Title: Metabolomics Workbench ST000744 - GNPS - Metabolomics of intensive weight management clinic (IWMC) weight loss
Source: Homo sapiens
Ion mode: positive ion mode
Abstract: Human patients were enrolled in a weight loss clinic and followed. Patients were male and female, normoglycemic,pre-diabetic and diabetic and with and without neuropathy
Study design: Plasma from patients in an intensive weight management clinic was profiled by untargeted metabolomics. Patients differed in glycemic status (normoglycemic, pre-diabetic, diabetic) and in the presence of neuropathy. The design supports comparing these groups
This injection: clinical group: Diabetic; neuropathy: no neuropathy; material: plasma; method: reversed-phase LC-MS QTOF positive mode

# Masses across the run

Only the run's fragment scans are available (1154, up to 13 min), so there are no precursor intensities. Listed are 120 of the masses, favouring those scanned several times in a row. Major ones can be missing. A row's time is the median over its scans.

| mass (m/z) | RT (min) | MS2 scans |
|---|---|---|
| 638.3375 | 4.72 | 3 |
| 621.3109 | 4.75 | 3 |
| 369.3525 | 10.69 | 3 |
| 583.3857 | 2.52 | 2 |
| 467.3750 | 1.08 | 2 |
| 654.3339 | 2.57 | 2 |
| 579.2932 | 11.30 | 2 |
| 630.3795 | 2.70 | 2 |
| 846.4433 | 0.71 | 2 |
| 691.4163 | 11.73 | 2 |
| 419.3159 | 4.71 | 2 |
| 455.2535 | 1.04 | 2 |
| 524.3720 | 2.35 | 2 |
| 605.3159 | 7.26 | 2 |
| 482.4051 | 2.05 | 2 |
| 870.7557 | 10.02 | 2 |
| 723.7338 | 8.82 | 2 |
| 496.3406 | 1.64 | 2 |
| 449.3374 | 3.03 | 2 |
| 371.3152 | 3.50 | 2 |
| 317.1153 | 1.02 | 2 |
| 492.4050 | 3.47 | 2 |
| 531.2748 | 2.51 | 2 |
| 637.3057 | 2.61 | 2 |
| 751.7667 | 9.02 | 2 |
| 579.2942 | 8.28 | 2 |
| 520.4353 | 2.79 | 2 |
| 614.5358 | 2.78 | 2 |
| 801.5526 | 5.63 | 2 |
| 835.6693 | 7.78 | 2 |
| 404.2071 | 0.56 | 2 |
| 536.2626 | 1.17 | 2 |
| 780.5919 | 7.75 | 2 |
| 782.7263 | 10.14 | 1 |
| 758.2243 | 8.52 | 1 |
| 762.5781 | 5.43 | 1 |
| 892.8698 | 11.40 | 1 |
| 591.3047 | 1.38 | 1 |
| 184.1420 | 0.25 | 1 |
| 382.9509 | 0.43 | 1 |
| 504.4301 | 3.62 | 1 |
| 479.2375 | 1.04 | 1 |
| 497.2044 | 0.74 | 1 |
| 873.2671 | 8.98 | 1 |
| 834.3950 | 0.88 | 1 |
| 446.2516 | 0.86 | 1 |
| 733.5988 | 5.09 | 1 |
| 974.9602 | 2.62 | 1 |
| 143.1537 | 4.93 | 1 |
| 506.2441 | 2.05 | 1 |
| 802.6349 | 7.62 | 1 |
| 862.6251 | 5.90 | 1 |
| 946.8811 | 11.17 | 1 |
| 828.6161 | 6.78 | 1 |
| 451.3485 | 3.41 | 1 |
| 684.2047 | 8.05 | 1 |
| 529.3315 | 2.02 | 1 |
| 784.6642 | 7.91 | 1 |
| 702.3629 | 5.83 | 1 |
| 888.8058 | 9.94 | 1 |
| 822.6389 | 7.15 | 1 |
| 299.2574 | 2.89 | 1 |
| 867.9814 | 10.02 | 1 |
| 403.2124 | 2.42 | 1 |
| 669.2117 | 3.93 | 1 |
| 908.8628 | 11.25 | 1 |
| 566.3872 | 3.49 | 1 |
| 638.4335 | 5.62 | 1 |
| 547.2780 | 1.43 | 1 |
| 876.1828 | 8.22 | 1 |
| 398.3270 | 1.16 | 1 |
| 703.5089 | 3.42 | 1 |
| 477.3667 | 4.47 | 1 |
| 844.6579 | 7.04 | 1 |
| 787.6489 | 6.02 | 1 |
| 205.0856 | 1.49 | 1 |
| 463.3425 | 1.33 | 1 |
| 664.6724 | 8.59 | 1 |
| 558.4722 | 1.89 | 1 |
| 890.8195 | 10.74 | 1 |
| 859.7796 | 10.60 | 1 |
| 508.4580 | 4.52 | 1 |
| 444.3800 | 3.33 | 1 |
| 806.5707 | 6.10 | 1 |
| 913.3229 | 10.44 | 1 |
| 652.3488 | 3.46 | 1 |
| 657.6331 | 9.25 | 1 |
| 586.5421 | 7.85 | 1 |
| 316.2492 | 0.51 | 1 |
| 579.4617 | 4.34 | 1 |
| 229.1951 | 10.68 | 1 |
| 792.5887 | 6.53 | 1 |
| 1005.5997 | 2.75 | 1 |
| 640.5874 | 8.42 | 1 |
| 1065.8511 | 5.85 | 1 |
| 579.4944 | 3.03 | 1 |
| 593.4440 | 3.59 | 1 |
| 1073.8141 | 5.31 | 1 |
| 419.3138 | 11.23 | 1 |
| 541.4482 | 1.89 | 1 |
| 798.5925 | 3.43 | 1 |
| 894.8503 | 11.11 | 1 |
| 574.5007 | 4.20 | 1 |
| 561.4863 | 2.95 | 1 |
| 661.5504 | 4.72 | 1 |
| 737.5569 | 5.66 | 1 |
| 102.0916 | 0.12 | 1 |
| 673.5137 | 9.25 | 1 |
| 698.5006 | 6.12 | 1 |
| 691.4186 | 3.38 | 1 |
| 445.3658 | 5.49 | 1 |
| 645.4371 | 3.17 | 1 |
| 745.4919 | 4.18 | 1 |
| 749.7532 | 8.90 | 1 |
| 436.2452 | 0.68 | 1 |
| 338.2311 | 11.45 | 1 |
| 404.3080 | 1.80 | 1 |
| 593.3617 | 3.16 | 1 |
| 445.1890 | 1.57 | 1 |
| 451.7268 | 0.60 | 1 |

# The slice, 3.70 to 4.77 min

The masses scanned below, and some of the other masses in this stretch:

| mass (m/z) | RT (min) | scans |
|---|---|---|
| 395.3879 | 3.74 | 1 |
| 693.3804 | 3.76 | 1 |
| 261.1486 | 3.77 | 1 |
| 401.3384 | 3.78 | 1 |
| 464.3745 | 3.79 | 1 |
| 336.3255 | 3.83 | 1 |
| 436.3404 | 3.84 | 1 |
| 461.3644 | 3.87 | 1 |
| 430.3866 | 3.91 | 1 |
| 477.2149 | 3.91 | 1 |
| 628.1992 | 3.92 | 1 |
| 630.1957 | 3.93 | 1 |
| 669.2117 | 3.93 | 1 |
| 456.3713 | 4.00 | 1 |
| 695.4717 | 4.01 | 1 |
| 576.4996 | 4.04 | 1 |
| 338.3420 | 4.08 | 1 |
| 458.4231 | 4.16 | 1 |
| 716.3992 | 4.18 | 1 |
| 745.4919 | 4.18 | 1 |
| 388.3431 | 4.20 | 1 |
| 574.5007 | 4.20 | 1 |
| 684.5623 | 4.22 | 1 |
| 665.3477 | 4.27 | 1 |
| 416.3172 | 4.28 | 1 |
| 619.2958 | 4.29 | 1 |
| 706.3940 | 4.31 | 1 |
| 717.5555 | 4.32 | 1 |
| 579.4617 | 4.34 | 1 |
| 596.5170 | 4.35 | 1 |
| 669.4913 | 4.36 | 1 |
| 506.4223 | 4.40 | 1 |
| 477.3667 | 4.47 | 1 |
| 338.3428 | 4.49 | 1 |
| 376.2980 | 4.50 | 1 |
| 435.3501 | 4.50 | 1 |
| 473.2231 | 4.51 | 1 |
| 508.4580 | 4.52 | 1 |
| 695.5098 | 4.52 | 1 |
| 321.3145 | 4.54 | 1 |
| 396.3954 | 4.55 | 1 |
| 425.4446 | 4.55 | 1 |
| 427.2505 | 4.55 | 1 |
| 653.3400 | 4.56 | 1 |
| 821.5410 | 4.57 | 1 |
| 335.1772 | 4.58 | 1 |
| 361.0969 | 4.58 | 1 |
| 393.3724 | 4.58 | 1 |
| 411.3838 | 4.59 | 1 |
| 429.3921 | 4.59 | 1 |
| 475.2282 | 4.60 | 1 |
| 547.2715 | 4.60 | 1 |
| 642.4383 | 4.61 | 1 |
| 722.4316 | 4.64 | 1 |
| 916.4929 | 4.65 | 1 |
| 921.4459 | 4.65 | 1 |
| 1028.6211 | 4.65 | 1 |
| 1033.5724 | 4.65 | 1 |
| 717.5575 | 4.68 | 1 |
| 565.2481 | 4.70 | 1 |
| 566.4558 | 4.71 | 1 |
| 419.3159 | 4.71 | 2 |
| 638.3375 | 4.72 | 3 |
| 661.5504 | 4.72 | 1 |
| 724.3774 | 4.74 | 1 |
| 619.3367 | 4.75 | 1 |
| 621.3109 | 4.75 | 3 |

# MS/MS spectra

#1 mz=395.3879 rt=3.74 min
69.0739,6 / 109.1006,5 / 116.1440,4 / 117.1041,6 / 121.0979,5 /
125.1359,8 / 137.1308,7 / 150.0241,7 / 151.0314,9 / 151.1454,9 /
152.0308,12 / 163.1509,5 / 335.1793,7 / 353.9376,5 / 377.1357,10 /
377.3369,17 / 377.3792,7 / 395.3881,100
Ion formula C26H51O2+; adduct and structure open. This scan alone may not settle the call.

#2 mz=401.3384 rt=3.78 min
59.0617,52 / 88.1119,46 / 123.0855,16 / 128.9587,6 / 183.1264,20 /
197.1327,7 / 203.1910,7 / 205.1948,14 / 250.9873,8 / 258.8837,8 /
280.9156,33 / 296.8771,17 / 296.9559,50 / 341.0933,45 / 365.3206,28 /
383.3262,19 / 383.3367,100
Neutral losses: H2O to 383.3262. By mass alone: 88.1119 C5H14N+. No formula scored well. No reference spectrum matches.

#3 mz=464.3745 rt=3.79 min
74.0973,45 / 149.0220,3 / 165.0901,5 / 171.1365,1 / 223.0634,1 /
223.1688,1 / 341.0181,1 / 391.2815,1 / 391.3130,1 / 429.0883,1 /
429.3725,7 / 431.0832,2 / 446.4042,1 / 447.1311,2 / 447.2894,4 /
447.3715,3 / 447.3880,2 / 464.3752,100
Ranked ion formulas (unconfirmed): C28H50NO4+, score 0.53. Assuming C28H50NO4+: peaks explained: 165.0901 C10H13O2+, 149.0220 C8H5O3+, 74.0973 C4H12N+. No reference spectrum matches.

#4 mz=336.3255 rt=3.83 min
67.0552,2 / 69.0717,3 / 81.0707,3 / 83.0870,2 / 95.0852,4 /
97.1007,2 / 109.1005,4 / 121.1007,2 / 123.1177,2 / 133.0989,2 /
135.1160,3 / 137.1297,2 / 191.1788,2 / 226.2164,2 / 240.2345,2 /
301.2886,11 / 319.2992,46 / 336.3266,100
Ion formula C22H42NO+; adduct and structure open. Estimated probability 1.00.
Peak assignments: 81.0707 C6H9+; 95.0852 C7H11+; 97.1007 C7H13+; 109.1005 C8H13+; 121.1007 C9H13+; 135.1160 C10H15+; 191.1788 C14H23+ (loss of C8H19NO); 226.2164 C14H28NO+ (loss of C8H14); 301.2886 C22H37+ (loss of H2O + NH3); 319.2992 C22H39O+ (loss of NH3); 336.3266 C22H42NO+ precursor

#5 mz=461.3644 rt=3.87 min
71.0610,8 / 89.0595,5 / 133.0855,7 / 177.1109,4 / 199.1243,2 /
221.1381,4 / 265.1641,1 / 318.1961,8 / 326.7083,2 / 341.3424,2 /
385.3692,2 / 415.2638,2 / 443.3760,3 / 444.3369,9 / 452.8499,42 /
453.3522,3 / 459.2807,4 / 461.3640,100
Neutral losses: NH3 to 444.3369. By mass alone: 89.0595 C4H9O2+, 71.0610 C3H7N2+. No formula scored well. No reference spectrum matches.

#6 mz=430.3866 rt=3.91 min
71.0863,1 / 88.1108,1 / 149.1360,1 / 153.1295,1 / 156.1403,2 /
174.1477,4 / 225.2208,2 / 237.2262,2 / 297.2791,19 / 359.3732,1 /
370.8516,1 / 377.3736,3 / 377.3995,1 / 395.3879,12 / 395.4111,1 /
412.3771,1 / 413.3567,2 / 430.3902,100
Neutral losses: NH3 to 413.3567. By mass alone: 88.1108 C5H14N+. No formula scored well. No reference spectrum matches.

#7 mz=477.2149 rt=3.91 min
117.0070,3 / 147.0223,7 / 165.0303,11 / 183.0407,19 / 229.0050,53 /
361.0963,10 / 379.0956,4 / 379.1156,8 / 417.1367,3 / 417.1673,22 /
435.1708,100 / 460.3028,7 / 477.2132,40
Best ion formula, uncertain: C22H39O7P2+. Estimated probability 0.74.
Peak assignments: 165.0303 C5H10O4P+; 361.0963 C15H23O6P2+ (loss of C7H16O); 435.1708 C19H33O7P2+ (loss of C3H6); 477.2132 C22H39O7P2+ precursor

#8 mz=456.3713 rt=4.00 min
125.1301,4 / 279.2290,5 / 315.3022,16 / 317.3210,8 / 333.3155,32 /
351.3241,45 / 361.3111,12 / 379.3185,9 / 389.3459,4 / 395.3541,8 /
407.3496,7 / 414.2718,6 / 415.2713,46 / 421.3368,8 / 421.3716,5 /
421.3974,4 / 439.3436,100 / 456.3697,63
Ion C26H50NO5+, likely [M+NH4]+ of C26H46O5; structure open. Estimated probability 0.88.
Candidates for C26H46O5 [M+NH4]+, with the chance of each: CCCCCCCCCCCCCCCCCC=C1CC(CO)(COC(C)=O)OC1=O: 0.23; not listed: 0.77
Peak assignments: 315.3022 C23H39+; 317.3210 C23H41+ (loss of C3H9NO5); 333.3155 C23H41O+ (loss of C3H9NO4); 351.3241 C23H43O2+ (loss of C3H7NO3); 361.3111 C24H41O2+; 379.3185 C24H43O3+ (loss of C2H7NO2); 439.3436 C26H47O5+ (loss of NH3); 456.3697 C26H50NO5+ precursor

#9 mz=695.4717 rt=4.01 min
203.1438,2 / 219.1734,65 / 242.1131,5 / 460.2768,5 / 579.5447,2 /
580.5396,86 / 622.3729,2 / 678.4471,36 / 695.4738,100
Best ion formula, uncertain: C40H63N4O6+. Estimated probability 0.67.
Peak assignments: 219.1734 C15H23O+; 242.1131 C10H16N3O4+; 460.2768 C25H38N3O5+; 678.4471 C40H60N3O6+ (loss of NH3); 695.4738 C40H63N4O6+ precursor

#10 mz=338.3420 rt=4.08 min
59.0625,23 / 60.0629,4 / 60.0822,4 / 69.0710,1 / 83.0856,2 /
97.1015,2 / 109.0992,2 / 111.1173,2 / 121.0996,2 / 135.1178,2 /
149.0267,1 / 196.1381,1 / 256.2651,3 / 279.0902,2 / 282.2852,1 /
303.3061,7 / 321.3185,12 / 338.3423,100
Ion formula C22H44NO+; adduct and structure open. This scan alone may not settle the call.

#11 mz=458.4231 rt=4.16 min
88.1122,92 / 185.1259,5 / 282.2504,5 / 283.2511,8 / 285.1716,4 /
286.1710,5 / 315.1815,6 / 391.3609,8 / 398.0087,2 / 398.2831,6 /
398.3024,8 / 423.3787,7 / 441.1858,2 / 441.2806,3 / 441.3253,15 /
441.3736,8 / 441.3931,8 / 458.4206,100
By mass alone: 88.1122 C5H14N+. Ranked ion formulas (unconfirmed): C27H56NO4+, score 0.43. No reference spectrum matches.

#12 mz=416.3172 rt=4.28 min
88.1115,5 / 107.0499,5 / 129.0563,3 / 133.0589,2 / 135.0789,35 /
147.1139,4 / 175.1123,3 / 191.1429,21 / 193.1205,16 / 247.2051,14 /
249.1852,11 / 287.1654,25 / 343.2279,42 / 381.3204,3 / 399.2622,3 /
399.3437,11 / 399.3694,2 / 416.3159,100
Ion formula C26H42NO3+; adduct and structure open. Estimated probability 0.93. Class: Benzene and substituted derivatives.
Candidates for C26H38O3 [M+NH4]+, with the chance of each: CC(C)(C)c1ccc(OCCCOCCCOc2ccc(C(C)(C)C)cc2)cc1 (in silico): 0.11; not listed: 0.89
Peak assignments: 107.0499 C7H7O+; 175.1123 C12H15O+; 191.1429 C13H19O+; 193.1205 C12H17O2+; 247.2051 C17H27O+ (loss of C9H15NO2); 249.1852 C16H25O2+ (loss of C10H17NO); 287.1654 C18H23O3+ (loss of C8H19N); 343.2279 C22H31O3+ (loss of C4H11N); 416.3159 C26H42NO3+ precursor

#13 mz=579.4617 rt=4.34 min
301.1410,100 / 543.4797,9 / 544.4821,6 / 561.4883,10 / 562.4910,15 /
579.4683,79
Ranked ion formulas (unconfirmed): C35H63O6+, score 0.30. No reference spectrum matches.

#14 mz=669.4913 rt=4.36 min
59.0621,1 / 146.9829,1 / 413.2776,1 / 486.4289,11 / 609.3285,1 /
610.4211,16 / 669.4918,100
A weak lead: SM 30:1;O2, C35H71N2O6P, [M+Na]+. Estimated probability 0.53.
Peak assignments: 610.4211 C32H62NNaO6P+ (loss of C3H9N); 669.4918 C35H71N2NaO6P+ precursor

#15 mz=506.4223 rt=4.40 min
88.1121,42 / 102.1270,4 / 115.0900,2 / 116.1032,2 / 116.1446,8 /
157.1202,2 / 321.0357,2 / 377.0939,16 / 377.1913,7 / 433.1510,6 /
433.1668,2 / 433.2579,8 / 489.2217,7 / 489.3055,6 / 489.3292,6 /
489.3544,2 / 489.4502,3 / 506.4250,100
By mass alone: 102.1270 C6H16N+, 88.1121 C5H14N+. No formula scored well. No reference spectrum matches.

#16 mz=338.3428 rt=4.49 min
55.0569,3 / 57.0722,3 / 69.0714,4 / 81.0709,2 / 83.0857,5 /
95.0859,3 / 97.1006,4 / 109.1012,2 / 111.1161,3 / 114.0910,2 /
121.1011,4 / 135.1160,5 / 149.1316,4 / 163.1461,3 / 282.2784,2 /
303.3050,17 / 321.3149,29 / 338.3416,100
Ion formula C22H44NO+; adduct and structure open. Estimated probability 1.00. Class: Fatty Acyls.
Peak assignments: 83.0857 C6H11+; 95.0859 C7H11+; 97.1006 C7H13+; 109.1012 C8H13+; 111.1161 C8H15+; 114.0910 C6H12NO+; 121.1011 C9H13+; 135.1160 C10H15+; 149.1316 C11H17+; 282.2784 C18H36NO+ (loss of C4H8); 303.3050 C22H39+ (loss of H2O + NH3); 321.3149 C22H41O+ (loss of NH3); 338.3416 C22H44NO+ precursor

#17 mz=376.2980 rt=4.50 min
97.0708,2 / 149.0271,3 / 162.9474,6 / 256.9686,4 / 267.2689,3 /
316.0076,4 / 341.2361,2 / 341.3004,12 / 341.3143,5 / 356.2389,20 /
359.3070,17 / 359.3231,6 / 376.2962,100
Ion formula C22H43KNO+; adduct and structure open. This ion alone may not settle the call.

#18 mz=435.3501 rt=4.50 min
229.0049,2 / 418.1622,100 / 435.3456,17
Best ion formula, uncertain: C27H47O4+. This scan alone may not settle the call. Much of the strong signal is not assigned to this ion.

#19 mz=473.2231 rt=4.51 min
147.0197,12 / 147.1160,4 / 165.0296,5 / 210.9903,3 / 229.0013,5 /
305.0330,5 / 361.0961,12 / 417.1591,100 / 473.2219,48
Neutral losses: C4H8 to 417.1591. Ranked ion formulas (unconfirmed): C23H39O6P2+, score 0.15. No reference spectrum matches.

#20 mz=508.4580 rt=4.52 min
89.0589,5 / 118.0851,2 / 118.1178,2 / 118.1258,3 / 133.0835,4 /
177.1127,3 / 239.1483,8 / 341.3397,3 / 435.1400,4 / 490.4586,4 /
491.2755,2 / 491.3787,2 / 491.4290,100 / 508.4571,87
Neutral losses: NH3 to 491.4290. No formula scored well. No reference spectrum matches.

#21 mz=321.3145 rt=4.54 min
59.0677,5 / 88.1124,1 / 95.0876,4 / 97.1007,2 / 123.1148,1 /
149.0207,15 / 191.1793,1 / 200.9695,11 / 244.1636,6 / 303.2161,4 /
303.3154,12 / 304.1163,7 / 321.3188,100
By mass alone: 97.1007 C7H13+, 88.1124 C5H14N+. No formula scored well. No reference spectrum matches.

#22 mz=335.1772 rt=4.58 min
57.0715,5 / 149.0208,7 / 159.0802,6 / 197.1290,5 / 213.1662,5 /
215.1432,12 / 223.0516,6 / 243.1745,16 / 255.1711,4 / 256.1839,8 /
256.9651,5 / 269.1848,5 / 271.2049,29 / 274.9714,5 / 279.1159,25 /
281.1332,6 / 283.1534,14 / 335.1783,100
No formula scored well. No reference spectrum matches.

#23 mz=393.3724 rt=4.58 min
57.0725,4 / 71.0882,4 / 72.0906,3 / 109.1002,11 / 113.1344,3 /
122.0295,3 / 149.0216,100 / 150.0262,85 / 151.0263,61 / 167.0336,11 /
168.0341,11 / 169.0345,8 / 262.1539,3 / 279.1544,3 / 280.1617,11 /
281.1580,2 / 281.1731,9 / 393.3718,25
Best ion formula, uncertain: C26H49O2+. This ion alone may not settle the call. Much of the strong signal is not assigned to this ion.

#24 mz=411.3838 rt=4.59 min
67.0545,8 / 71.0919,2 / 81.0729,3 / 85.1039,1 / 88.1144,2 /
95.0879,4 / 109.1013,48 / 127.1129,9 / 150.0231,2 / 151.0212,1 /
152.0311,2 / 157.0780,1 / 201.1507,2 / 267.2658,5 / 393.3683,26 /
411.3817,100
Ion formula C26H51O3+; adduct and structure open. Estimated probability 0.98. Class: Fatty Acyls. This scan alone may not settle the call.
Peak assignments: 67.0545 C5H7+; 109.1013 C8H13+; 267.2658 C18H35O+ (loss of C8H16O2); 411.3817 C26H51O3+ precursor

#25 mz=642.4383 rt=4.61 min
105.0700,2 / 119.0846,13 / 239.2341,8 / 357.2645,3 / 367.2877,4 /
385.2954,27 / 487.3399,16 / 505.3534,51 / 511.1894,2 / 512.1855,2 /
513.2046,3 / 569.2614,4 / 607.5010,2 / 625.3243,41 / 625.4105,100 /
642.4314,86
Neutral losses: NH3 to 625.4105. By mass alone: 119.0846 C9H11+. No formula scored well. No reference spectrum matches.

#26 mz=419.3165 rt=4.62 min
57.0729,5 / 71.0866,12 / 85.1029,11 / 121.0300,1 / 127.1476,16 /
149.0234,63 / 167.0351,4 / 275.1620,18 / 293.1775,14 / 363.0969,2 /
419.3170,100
Ion C26H43O4+, likely [M+H]+ of C26H42O4; structure open. This scan alone may not settle the call. Estimated probability 0.80.
Candidates for C26H42O4 [M+H]+, with the chance of each: Diisononyl phthalate, CC(C)CCCCCCOC(=O)c1ccccc1C(=O)OCCCCCCC(C)C: 0.06; Bis(3,5,5-trimethylhexyl) phthalate, CC(CCOC(=O)c1ccccc1C(=O)OCCC(C)CC(C)(C)C)CC(C)(C)C: 0.04; bis(4,6-dimethylheptyl) benzene-1,2-dicarboxylate, CC(C)CC(C)CCCOC(=O)c1ccccc1C(=O)OCCCC(C)CC(C)C: 0.04; bis(4,5-dimethylheptyl) benzene-1,2-dicarboxylate, CCC(C)C(C)CCCOC(=O)c1ccccc1C(=O)OCCCC(C)C(C)CC: 0.03; not listed: 0.83
Peak assignments: 127.1476 C9H19+; 149.0234 C8H5O3+; 275.1620 C17H23O3+ (loss of C9H20O); 419.3170 C26H43O4+ precursor

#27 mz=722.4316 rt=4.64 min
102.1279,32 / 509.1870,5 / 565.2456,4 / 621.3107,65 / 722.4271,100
By mass alone: 102.1279 C6H16N+. Ranked ion formulas (unconfirmed): C35H64NO14+, score 0.39. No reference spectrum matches.

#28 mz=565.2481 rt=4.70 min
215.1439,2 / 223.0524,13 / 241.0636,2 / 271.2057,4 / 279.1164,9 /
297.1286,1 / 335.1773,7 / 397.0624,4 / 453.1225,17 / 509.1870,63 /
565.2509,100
Best ion formula, uncertain: C29H43O7P2+. Estimated probability 0.58.
Peak assignments: 271.2057 C19H27O+; 279.1164 C22H15+; 453.1225 C21H27O7P2+ (loss of C8H16); 509.1870 C25H35O7P2+ (loss of C4H8); 565.2509 C29H43O7P2+ precursor

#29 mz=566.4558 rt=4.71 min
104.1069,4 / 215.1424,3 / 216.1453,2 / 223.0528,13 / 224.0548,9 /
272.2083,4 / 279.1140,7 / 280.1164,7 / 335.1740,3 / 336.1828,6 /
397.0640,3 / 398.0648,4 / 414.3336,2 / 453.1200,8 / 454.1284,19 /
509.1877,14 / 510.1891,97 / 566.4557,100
Best ion formula, uncertain: C30H65NO6P+.

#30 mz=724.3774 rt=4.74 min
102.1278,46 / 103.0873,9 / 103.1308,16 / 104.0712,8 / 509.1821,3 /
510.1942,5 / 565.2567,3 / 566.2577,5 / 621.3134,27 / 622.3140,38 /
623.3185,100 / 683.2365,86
By mass alone: 104.0712 C4H10NO2+, 103.0873 C4H11N2O+, 102.1278 C6H16N+. No formula scored well. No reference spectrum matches.

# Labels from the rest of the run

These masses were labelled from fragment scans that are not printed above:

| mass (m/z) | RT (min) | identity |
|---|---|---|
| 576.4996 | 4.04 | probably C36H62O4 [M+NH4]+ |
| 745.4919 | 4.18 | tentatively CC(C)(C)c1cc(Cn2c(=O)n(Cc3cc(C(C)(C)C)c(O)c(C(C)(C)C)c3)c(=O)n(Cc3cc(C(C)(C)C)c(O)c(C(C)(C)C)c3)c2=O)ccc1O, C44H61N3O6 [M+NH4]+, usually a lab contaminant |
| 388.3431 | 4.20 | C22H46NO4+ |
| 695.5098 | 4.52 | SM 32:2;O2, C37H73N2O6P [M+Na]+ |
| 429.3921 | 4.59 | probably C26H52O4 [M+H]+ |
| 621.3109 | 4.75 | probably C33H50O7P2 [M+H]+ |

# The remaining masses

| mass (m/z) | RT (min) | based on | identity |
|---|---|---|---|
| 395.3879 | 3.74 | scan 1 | probably C26H51O2+ |
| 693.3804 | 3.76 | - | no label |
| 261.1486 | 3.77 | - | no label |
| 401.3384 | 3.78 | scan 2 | no label |
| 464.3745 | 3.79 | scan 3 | no label |
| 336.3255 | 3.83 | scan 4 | C22H42NO+ |
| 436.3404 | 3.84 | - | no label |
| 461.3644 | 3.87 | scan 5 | no label |
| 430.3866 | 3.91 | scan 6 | no label |
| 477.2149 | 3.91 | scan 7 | tentatively C22H39O7P2+ |
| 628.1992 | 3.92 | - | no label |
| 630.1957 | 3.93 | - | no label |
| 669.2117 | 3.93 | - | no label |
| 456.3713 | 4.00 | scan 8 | probably C26H46O5 [M+NH4]+ |
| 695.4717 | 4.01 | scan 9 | tentatively C40H63N4O6+ |
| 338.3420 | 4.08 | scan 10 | probably C22H44NO+ |
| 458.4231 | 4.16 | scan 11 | no label |
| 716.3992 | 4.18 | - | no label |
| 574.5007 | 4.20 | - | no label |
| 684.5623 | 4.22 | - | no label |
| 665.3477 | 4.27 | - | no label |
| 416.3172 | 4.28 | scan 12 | C26H42NO3+ |
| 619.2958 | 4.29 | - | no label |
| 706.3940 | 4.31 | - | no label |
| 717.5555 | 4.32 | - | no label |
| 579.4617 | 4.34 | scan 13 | no label |
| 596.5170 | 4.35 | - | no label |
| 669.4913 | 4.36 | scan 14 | tentatively SM 30:1;O2, C35H71N2O6P [M+Na]+ |
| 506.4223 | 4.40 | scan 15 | no label |
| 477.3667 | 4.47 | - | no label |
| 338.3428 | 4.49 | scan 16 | C22H44NO+ |
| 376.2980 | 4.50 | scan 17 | probably C22H43KNO+ |
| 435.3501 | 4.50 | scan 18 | tentatively C27H47O4+ (the spectrum may be mixed) |
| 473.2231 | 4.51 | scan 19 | no label |
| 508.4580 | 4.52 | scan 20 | no label |
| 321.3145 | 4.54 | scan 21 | no label |
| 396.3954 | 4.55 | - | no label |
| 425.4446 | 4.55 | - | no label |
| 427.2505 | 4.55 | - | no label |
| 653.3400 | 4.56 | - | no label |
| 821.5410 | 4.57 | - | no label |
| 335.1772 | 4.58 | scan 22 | no label |
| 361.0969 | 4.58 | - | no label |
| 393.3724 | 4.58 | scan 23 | tentatively C26H49O2+ (the spectrum may be mixed) |
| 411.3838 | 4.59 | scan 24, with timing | probably [M+H-H2O]+ of the molecule that gives 429.3921 (C26H52O4) |
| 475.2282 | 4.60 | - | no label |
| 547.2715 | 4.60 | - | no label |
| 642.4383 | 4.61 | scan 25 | no label |
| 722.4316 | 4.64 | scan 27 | no label |
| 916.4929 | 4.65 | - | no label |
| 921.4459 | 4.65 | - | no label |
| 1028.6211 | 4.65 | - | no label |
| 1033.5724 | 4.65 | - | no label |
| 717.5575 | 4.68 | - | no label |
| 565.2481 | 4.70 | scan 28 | tentatively C29H43O7P2+ |
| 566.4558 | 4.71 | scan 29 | tentatively C30H65NO6P+ |
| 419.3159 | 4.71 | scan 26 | probably C26H42O4 [M+H]+ |
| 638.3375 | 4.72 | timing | probably [M+NH4]+ of the molecule that gives 621.3109 (C33H50O7P2) |
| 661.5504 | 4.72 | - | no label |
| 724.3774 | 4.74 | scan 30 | no label |
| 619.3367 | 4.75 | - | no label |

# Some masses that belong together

- At 4.59 min, 2 masses probably come from one molecule, C26H52O4: 429.3921 [M+H]+ and 411.3838 [M+H-H2O]+.
- At 4.75 min, 2 masses probably come from one molecule, C33H50O7P2: 621.3109 [M+H]+ and 638.3375 [M+NH4]+.